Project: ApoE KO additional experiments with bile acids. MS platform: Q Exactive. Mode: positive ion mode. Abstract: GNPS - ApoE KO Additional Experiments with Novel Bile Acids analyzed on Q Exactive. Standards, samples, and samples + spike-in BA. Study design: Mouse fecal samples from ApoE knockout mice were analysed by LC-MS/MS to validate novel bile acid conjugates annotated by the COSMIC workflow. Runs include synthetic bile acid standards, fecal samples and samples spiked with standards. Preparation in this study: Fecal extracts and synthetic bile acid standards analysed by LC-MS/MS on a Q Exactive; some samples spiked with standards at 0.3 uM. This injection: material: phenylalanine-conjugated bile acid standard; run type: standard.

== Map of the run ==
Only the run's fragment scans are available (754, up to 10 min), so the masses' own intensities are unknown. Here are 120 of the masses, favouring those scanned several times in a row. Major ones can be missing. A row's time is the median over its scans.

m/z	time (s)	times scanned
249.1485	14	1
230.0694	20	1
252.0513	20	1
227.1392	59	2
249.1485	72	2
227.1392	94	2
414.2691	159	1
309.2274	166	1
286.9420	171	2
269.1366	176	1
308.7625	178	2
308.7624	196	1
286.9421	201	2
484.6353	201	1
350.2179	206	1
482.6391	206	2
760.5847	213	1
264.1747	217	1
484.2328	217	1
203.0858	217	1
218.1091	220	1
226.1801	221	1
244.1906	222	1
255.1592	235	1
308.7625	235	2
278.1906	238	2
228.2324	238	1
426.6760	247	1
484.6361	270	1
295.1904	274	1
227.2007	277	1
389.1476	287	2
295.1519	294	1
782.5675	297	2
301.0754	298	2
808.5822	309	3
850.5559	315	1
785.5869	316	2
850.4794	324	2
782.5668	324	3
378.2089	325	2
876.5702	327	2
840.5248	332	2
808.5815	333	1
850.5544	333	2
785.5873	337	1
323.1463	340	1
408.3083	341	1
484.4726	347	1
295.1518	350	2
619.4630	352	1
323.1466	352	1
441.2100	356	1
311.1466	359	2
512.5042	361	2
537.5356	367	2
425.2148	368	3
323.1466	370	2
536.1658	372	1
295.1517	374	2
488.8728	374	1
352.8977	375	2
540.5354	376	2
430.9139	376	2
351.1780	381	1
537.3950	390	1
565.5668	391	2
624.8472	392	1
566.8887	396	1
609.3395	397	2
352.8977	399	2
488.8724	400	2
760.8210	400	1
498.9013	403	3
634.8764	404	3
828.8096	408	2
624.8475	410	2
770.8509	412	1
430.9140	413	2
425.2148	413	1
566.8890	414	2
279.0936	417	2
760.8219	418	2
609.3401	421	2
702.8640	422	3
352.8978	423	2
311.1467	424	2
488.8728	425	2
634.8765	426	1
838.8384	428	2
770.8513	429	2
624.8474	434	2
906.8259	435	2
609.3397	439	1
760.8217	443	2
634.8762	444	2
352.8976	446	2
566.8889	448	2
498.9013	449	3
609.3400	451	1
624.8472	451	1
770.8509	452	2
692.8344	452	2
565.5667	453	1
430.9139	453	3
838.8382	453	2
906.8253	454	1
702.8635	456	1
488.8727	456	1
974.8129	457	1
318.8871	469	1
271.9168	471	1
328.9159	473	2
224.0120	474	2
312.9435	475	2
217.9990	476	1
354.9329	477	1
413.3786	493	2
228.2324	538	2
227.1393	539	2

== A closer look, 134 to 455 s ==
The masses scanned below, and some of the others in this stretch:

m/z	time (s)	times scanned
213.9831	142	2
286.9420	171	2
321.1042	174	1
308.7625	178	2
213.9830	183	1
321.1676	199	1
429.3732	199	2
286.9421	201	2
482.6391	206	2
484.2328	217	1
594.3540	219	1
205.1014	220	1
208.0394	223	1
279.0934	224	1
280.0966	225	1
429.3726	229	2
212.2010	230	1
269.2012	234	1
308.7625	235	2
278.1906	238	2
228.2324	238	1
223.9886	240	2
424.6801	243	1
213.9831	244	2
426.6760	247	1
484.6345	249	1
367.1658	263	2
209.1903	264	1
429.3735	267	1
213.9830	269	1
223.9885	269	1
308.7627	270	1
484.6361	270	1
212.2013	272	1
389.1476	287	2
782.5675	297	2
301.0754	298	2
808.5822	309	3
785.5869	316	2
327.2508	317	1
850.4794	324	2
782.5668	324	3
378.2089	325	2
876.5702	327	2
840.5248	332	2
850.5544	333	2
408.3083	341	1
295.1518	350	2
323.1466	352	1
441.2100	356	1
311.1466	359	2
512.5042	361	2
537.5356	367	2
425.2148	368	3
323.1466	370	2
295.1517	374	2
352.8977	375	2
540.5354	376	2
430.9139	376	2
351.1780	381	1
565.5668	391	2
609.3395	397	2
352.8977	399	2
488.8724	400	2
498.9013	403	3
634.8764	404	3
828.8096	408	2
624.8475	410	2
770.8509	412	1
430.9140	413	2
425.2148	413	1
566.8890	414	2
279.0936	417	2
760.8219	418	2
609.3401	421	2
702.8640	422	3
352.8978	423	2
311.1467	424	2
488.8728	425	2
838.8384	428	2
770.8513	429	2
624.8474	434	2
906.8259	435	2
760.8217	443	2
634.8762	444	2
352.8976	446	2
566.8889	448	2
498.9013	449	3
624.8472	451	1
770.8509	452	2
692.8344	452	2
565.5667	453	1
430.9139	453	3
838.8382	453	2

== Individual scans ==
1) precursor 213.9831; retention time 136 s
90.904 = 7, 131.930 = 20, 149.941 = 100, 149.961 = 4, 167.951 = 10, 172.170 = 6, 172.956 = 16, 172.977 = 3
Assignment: Reads as inorganic or metal-containing ion.

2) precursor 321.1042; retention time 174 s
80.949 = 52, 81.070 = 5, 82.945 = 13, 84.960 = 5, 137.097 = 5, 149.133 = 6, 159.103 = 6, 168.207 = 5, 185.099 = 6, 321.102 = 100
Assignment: Low-mass fragments fit 81.070 C6H9+.

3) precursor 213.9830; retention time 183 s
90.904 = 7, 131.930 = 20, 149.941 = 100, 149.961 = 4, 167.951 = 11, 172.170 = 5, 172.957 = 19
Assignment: Reads as inorganic or metal-containing ion.

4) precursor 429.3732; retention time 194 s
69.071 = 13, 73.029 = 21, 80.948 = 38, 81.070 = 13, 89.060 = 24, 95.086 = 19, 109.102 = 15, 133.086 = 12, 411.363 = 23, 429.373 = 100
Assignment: Ion C29H49O2+, likely [M+H]+ of C29H48O2; structure open.
Chance of each structure for C29H48O2 [M+H]+:
  Stigmastane-3,6-dione, CCC(CCC(C)C1CCC2C3CC(=O)C4CC(=O)CCC4(C)C3CCC12C)C(C)C: 0.21
  CCC(CCC(C)C1CCC2C3C(C=O)=C4CC(O)CCC4(C)C3CCC12C)C(C)C: 0.10
  CCC(CCC(C)C1CCC2C3C(=O)C=C4CC(O)CCC4(C)C3CCC12C)C(C)C: 0.08
  1alpha-Hydroxyvitamin D5, C=C1C(=CC=C2CCCC3(C)C2CCC3C(C)CCC(CC)C(C)C)CC(O)CC1O: 0.07
  CC(C)C(C)CCCC(C)C1CCC2C3CC=C4CC(=O)C(O)CC4(C)C3CCC12C: 0.05
  not listed: 0.49
Peaks:
  m/z 69.071 C5H9+
  m/z 73.029 C3H5O2+
  m/z 81.070 C6H9+
  m/z 95.086 C7H11+
  m/z 109.102 C8H13+
  m/z 411.363 C29H47O+ loss of H2O
  m/z 429.373 precursor

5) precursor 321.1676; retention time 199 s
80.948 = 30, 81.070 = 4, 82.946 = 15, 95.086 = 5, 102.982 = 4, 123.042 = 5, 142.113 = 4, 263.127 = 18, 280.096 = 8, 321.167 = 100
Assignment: Low-mass fragments fit 95.086 C7H11+, 81.070 C6H9+.

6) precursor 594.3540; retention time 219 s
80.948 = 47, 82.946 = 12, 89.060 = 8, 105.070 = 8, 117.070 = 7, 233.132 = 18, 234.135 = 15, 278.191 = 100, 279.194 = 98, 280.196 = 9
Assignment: Low-mass fragments fit 117.070 C9H9+, 105.070 C8H9+, 89.060 C4H9O2+.

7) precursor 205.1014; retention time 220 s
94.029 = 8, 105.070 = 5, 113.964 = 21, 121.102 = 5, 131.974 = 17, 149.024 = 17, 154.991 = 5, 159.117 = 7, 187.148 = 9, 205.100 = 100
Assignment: No annotation.

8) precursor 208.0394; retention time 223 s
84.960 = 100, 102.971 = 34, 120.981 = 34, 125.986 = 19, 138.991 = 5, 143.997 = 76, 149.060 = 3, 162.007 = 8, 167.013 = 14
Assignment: Reads as calcium adduct ion (CaC7H10N3O2+).

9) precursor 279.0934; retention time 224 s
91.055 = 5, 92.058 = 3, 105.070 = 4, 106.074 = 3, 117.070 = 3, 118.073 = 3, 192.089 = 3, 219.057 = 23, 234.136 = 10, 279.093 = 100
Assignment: Best ion formula, uncertain: C18H16OP+.

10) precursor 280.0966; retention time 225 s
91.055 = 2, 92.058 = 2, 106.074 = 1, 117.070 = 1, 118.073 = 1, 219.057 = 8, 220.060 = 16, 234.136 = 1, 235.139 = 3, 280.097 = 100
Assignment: Best ion formula, uncertain: C18H16OP+. The selected precursor is its M+1 isotope peak.

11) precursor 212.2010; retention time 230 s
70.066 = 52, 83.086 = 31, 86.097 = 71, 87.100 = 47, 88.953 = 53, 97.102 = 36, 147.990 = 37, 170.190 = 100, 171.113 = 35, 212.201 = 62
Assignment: Ion C13H26NO+, likely [M+H]+ of C13H25NO; structure open.
Chance of each structure for C13H25NO [M+H]+:
  N-undec-10-enylacetamide, C=CCCCCCCCCCNC(C)=O: 0.42
  not listed: 0.58
Peaks:
  m/z 70.066 C4H8N+ loss of C9H18O
  m/z 83.086 C6H11+ loss of C7H15NO
  m/z 86.097 C5H12N+ loss of C8H14O
  m/z 97.102 C7H13+ loss of C6H13NO
  m/z 170.190 C11H24N+ loss of C2H2O
  m/z 212.201 precursor

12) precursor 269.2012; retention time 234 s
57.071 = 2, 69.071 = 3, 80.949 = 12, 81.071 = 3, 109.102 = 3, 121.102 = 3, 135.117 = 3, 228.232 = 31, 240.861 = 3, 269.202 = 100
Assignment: Low-mass fragments fit 135.117 C10H15+, 121.102 C9H13+, 109.102 C8H13+, 81.071 C6H9+.

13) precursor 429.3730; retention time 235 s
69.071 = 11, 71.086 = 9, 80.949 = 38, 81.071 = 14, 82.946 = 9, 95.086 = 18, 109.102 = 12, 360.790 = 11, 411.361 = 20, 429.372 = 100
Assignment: Ion C29H49O2+, likely [M+H]+ of C29H48O2; structure open. Likely class: Steroids and steroid derivatives.
Chance of each structure for C29H48O2 [M+H]+:
  CCC(CCC(C)C1CCC2C3C(=O)C=C4CC(O)CCC4(C)C3CCC12C)C(C)C: 0.38
  CCC(CCC(C)C1CCC2C3C(C=O)=C4CC(O)CCC4(C)C3CCC12C)C(C)C: 0.08
  CC(C)CCCC(C)C1CCC2(C)C3C(=O)CC4C(C)C(O)CCC45CC35CCC12C: 0.07
  CC(C)C(C)CCCC(C)C1CCC2C3CC=C4CC(=O)C(O)CC4(C)C3CCC12C: 0.06
  not listed: 0.41
Peaks:
  m/z 69.071 C5H9+
  m/z 71.086 C5H11+
  m/z 81.071 C6H9+
  m/z 95.086 C7H11+
  m/z 109.102 C8H13+
  m/z 429.372 precursor

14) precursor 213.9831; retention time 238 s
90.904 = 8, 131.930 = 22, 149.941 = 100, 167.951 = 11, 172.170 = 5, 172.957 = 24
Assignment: Reads as inorganic or metal-containing ion.

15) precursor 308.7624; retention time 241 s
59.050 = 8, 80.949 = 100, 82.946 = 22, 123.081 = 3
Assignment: Reads as inorganic or metal-containing ion.

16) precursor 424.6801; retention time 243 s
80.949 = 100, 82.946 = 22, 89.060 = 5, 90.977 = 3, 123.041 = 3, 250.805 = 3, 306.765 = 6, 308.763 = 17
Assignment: Reads as inorganic or metal-containing ion.

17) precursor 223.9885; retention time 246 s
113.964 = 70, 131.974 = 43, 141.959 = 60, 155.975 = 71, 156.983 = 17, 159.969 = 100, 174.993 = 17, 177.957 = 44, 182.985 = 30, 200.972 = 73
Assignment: Reads as inorganic or metal-containing ion.

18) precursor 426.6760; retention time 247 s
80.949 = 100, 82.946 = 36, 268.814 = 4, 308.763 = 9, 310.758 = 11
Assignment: Reads as inorganic or metal-containing ion.

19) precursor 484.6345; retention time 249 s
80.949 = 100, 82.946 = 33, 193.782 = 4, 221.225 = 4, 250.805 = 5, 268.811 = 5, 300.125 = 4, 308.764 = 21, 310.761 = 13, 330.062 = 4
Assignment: Reads as inorganic or metal-containing ion.

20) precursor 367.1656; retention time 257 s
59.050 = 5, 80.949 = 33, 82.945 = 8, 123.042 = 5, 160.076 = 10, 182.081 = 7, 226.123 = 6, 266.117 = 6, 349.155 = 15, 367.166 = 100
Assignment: Mass differences fit H2O to 349.155. Low-mass fragments fit 59.050 C3H7O+.

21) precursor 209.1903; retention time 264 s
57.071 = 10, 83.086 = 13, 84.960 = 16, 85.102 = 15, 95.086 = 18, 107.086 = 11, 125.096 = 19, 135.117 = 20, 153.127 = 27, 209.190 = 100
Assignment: Composition C14H25O+; not identified further.
Peaks:
  m/z 57.071 C4H9+ loss of C10H16O
  m/z 83.086 C6H11+ loss of C8H14O
  m/z 85.102 C6H13+ loss of C8H12O
  m/z 95.086 C7H11+ loss of C7H14O
  m/z 107.086 C8H11+ loss of C6H14O
  m/z 125.096 C8H13O+ loss of C6H12
  m/z 135.117 C10H15+ loss of C4H10O
  m/z 153.127 C10H17O+ loss of C4H8
  m/z 209.190 precursor

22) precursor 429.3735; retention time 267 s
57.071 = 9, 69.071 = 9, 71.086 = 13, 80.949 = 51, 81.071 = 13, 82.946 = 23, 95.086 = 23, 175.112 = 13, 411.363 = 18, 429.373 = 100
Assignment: Ion C29H49O2+, likely [M+H]+ of C29H48O2; structure open.
Chance of each structure for C29H48O2 [M+H]+:
  CCC(CCC(C)C1CCC2C3C(=O)C=C4CC(O)CCC4(C)C3CCC12C)C(C)C: 0.38
  CCC(CCC(C)C1CCC2C3C(C=O)=C4CC(O)CCC4(C)C3CCC12C)C(C)C: 0.08
  CC(C)CCCC(C)C1CCC2(C)C3C(=O)CC4C(C)C(O)CCC45CC35CCC12C: 0.07
  CC(C)C(C)CCCC(C)C1CCC2C3CC=C4CC(=O)C(O)CC4(C)C3CCC12C: 0.06
  not listed: 0.41
Peaks:
  m/z 57.071 C4H9+
  m/z 69.071 C5H9+
  m/z 71.086 C5H11+
  m/z 81.071 C6H9+
  m/z 95.086 C7H11+
  m/z 175.112 C12H15O+
  m/z 411.363 C29H47O+ loss of H2O
  m/z 429.373 precursor

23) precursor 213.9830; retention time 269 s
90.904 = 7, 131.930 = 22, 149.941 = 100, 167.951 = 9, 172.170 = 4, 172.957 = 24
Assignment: Reads as inorganic or metal-containing ion.

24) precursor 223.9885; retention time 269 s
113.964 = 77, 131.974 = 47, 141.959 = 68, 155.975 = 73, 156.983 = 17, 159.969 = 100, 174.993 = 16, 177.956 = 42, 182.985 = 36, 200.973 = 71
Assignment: Reads as inorganic or metal-containing ion.

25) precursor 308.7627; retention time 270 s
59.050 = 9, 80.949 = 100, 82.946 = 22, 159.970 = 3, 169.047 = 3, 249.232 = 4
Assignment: Reads as inorganic or metal-containing ion.

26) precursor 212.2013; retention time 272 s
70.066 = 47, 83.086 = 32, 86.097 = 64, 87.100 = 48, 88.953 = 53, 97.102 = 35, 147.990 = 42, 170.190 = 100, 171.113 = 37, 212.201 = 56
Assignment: Ion C13H26NO+, likely [M+H]+ of C13H25NO; structure open.
Chance of each structure for C13H25NO [M+H]+:
  N-undec-10-enylacetamide, C=CCCCCCCCCCNC(C)=O: 0.42
  not listed: 0.58
Peaks:
  m/z 70.066 C4H8N+ loss of C9H18O
  m/z 83.086 C6H11+ loss of C7H15NO
  m/z 86.097 C5H12N+ loss of C8H14O
  m/z 97.102 C7H13+ loss of C6H13NO
  m/z 170.190 C11H24N+ loss of C2H2O
  m/z 212.201 precursor

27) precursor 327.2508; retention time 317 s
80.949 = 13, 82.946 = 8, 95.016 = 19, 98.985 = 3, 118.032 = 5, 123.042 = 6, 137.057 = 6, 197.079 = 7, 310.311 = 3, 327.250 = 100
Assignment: No confident match or formula.

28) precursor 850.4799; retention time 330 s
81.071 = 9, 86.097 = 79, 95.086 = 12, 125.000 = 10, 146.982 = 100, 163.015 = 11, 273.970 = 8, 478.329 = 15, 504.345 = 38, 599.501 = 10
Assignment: Low-mass fragments fit 95.086 C7H11+, 86.097 C5H12N+, 81.071 C6H9+.

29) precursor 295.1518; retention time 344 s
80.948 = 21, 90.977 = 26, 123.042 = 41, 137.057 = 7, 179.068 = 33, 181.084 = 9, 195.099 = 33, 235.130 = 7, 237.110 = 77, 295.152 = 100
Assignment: Best ion formula, uncertain: C14H24NaO5+.
Peaks:
  m/z 123.042 C5H8NaO2+ loss of C9H16O3
  m/z 137.057 C6H10NaO2+ loss of C8H14O3
  m/z 179.068 C8H12NaO3+ loss of C6H12O2
  m/z 181.084 C8H14NaO3+ loss of C6H10O2
  m/z 195.099 C9H16NaO3+ loss of C5H8O2
  m/z 235.130 C12H20NaO3+ loss of C2H4O2
  m/z 237.110 C11H18NaO4+ loss of C3H6O
  m/z 295.152 precursor

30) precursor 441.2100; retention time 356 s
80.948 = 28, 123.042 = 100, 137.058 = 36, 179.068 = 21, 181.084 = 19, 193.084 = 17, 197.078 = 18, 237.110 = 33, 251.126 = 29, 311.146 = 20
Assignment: Ion C20H34NaO9+, likely [M+Na]+ of C20H34O9; structure open.
Peaks:
  m/z 123.042 C5H8NaO2+
  m/z 137.058 C6H10NaO2+
  m/z 179.068 C8H12NaO3+
  m/z 181.084 C8H14NaO3+
  m/z 193.084 C9H14NaO3+
  m/z 197.078 C8H14NaO4+
  m/z 237.110 C11H18NaO4+
  m/z 251.126 C12H20NaO4+ loss of C8H14O5

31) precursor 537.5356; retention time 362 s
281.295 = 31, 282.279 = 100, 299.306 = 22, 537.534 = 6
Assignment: Likely N-[2-(hexadecanoylamino)ethyl]hexadecanamide, CCCCCCCCCCCCCCCC(=O)NCCNC(=O)CCCCCCCCCCCCCCC or a close isomer (C34H68N2O2, [M+H]+). Likely class: Fatty Acyls.
Peaks:
  m/z 281.295 C18H37N2+
  m/z 282.279 C18H36NO+
  m/z 299.306 C18H39N2O+
  m/z 537.534 precursor

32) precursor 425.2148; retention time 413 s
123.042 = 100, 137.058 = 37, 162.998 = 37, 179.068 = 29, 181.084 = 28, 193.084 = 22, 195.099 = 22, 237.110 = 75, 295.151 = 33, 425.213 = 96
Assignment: No confident match or formula.

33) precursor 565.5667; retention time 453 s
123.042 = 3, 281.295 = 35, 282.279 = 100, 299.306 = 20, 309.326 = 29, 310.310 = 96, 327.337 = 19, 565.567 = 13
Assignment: [M+H]+ of C36H72N2O2; a weak lead is N-[2-(hexadecanoylamino)ethyl]octadecanamide, CCCCCCCCCCCCCCCCCC(=O)NCCNC(=O)CCCCCCCCCCCCCCC or something close to it. Likely class: Fatty Acyls.
Chance of each structure for C36H72N2O2 [M+H]+:
  N-[2-(hexadecanoylamino)ethyl]octadecanamide, CCCCCCCCCCCCCCCCCC(=O)NCCNC(=O)CCCCCCCCCCCCCCC: 0.43
  not listed: 0.57
Peaks:
  m/z 282.279 C18H36NO+
  m/z 299.306 C18H39N2O+
  m/z 309.326 C20H41N2+
  m/z 310.310 C20H40NO+
  m/z 327.337 C20H43N2O+
  m/z 565.567 precursor

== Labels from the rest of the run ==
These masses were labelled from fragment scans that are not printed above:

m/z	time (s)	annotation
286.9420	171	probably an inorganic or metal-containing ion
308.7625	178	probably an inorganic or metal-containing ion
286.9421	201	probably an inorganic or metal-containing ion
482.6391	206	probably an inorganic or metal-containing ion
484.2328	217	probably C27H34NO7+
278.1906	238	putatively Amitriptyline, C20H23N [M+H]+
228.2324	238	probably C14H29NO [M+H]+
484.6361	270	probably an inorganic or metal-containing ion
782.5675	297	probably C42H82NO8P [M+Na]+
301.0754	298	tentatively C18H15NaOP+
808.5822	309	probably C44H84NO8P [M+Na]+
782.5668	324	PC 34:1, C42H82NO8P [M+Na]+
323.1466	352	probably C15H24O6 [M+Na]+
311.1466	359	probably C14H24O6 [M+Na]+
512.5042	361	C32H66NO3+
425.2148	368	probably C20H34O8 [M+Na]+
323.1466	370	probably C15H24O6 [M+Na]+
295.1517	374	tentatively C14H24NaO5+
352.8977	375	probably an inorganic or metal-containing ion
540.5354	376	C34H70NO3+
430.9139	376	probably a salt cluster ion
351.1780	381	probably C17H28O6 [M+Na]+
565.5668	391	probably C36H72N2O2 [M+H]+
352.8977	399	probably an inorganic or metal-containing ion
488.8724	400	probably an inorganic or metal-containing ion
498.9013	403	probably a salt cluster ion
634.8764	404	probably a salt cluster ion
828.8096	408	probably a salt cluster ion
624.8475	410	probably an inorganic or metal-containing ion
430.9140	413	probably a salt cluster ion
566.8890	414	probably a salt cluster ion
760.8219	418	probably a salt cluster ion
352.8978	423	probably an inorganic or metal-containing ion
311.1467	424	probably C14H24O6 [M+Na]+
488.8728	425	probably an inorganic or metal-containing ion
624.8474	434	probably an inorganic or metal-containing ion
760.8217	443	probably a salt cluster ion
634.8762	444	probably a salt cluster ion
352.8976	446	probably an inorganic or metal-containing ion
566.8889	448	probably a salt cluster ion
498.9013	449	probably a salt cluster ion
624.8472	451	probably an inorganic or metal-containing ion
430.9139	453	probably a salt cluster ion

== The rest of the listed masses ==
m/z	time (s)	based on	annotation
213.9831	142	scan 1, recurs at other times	probably an inorganic or metal-containing ion (perhaps background, or a peak's tail)
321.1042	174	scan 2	unknown
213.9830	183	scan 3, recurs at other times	probably an inorganic or metal-containing ion (perhaps background, or a peak's tail)
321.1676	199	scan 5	unknown
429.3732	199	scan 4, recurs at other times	probably C29H48O2 [M+H]+ (perhaps background, or a peak's tail)
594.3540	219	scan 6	unknown
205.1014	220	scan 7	unknown
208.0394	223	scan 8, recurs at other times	probably a calcium adduct ion (perhaps background, or a peak's tail)
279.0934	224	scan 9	tentatively C18H16OP+
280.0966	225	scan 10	perhaps an isotope peak of C18H16OP+
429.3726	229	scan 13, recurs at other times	probably C29H48O2 [M+H]+ (perhaps background, or a peak's tail)
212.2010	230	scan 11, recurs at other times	probably C13H25NO [M+H]+ (perhaps background, or a peak's tail)
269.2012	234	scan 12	unknown
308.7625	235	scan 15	probably an inorganic or metal-containing ion
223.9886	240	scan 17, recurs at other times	probably an inorganic or metal-containing ion (perhaps background, or a peak's tail)
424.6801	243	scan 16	probably an inorganic or metal-containing ion
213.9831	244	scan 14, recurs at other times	probably an inorganic or metal-containing ion (perhaps background, or a peak's tail)
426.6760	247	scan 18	probably an inorganic or metal-containing ion
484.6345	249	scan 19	probably an inorganic or metal-containing ion
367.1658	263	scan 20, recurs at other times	unknown (perhaps background, or a peak's tail)
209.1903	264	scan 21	C14H25O+
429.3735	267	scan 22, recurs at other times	probably C29H48O2 [M+H]+ (perhaps background, or a peak's tail)
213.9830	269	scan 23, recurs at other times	probably an inorganic or metal-containing ion (perhaps background, or a peak's tail)
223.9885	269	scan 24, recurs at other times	probably an inorganic or metal-containing ion (perhaps background, or a peak's tail)
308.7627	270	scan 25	probably an inorganic or metal-containing ion
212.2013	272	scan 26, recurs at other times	probably C13H25NO [M+H]+ (perhaps background, or a peak's tail)
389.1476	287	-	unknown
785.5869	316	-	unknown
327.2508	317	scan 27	unknown
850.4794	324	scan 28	unknown
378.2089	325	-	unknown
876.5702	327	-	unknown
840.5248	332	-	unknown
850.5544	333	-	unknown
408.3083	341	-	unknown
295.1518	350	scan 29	tentatively C14H24NaO5+
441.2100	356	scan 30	probably C20H34O9 [M+Na]+
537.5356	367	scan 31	likely N-[2-(hexadecanoylamino)ethyl]hexadecanamide or an isomer, C34H68N2O2 [M+H]+, usually a lab contaminant
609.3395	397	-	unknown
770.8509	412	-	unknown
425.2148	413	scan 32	unknown
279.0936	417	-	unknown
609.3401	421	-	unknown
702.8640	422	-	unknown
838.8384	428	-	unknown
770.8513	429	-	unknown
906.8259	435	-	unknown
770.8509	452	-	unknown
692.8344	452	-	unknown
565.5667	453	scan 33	tentatively N-[2-(hexadecanoylamino)ethyl]octadecanamide or an isomer, C36H72N2O2 [M+H]+, usually a lab contaminant
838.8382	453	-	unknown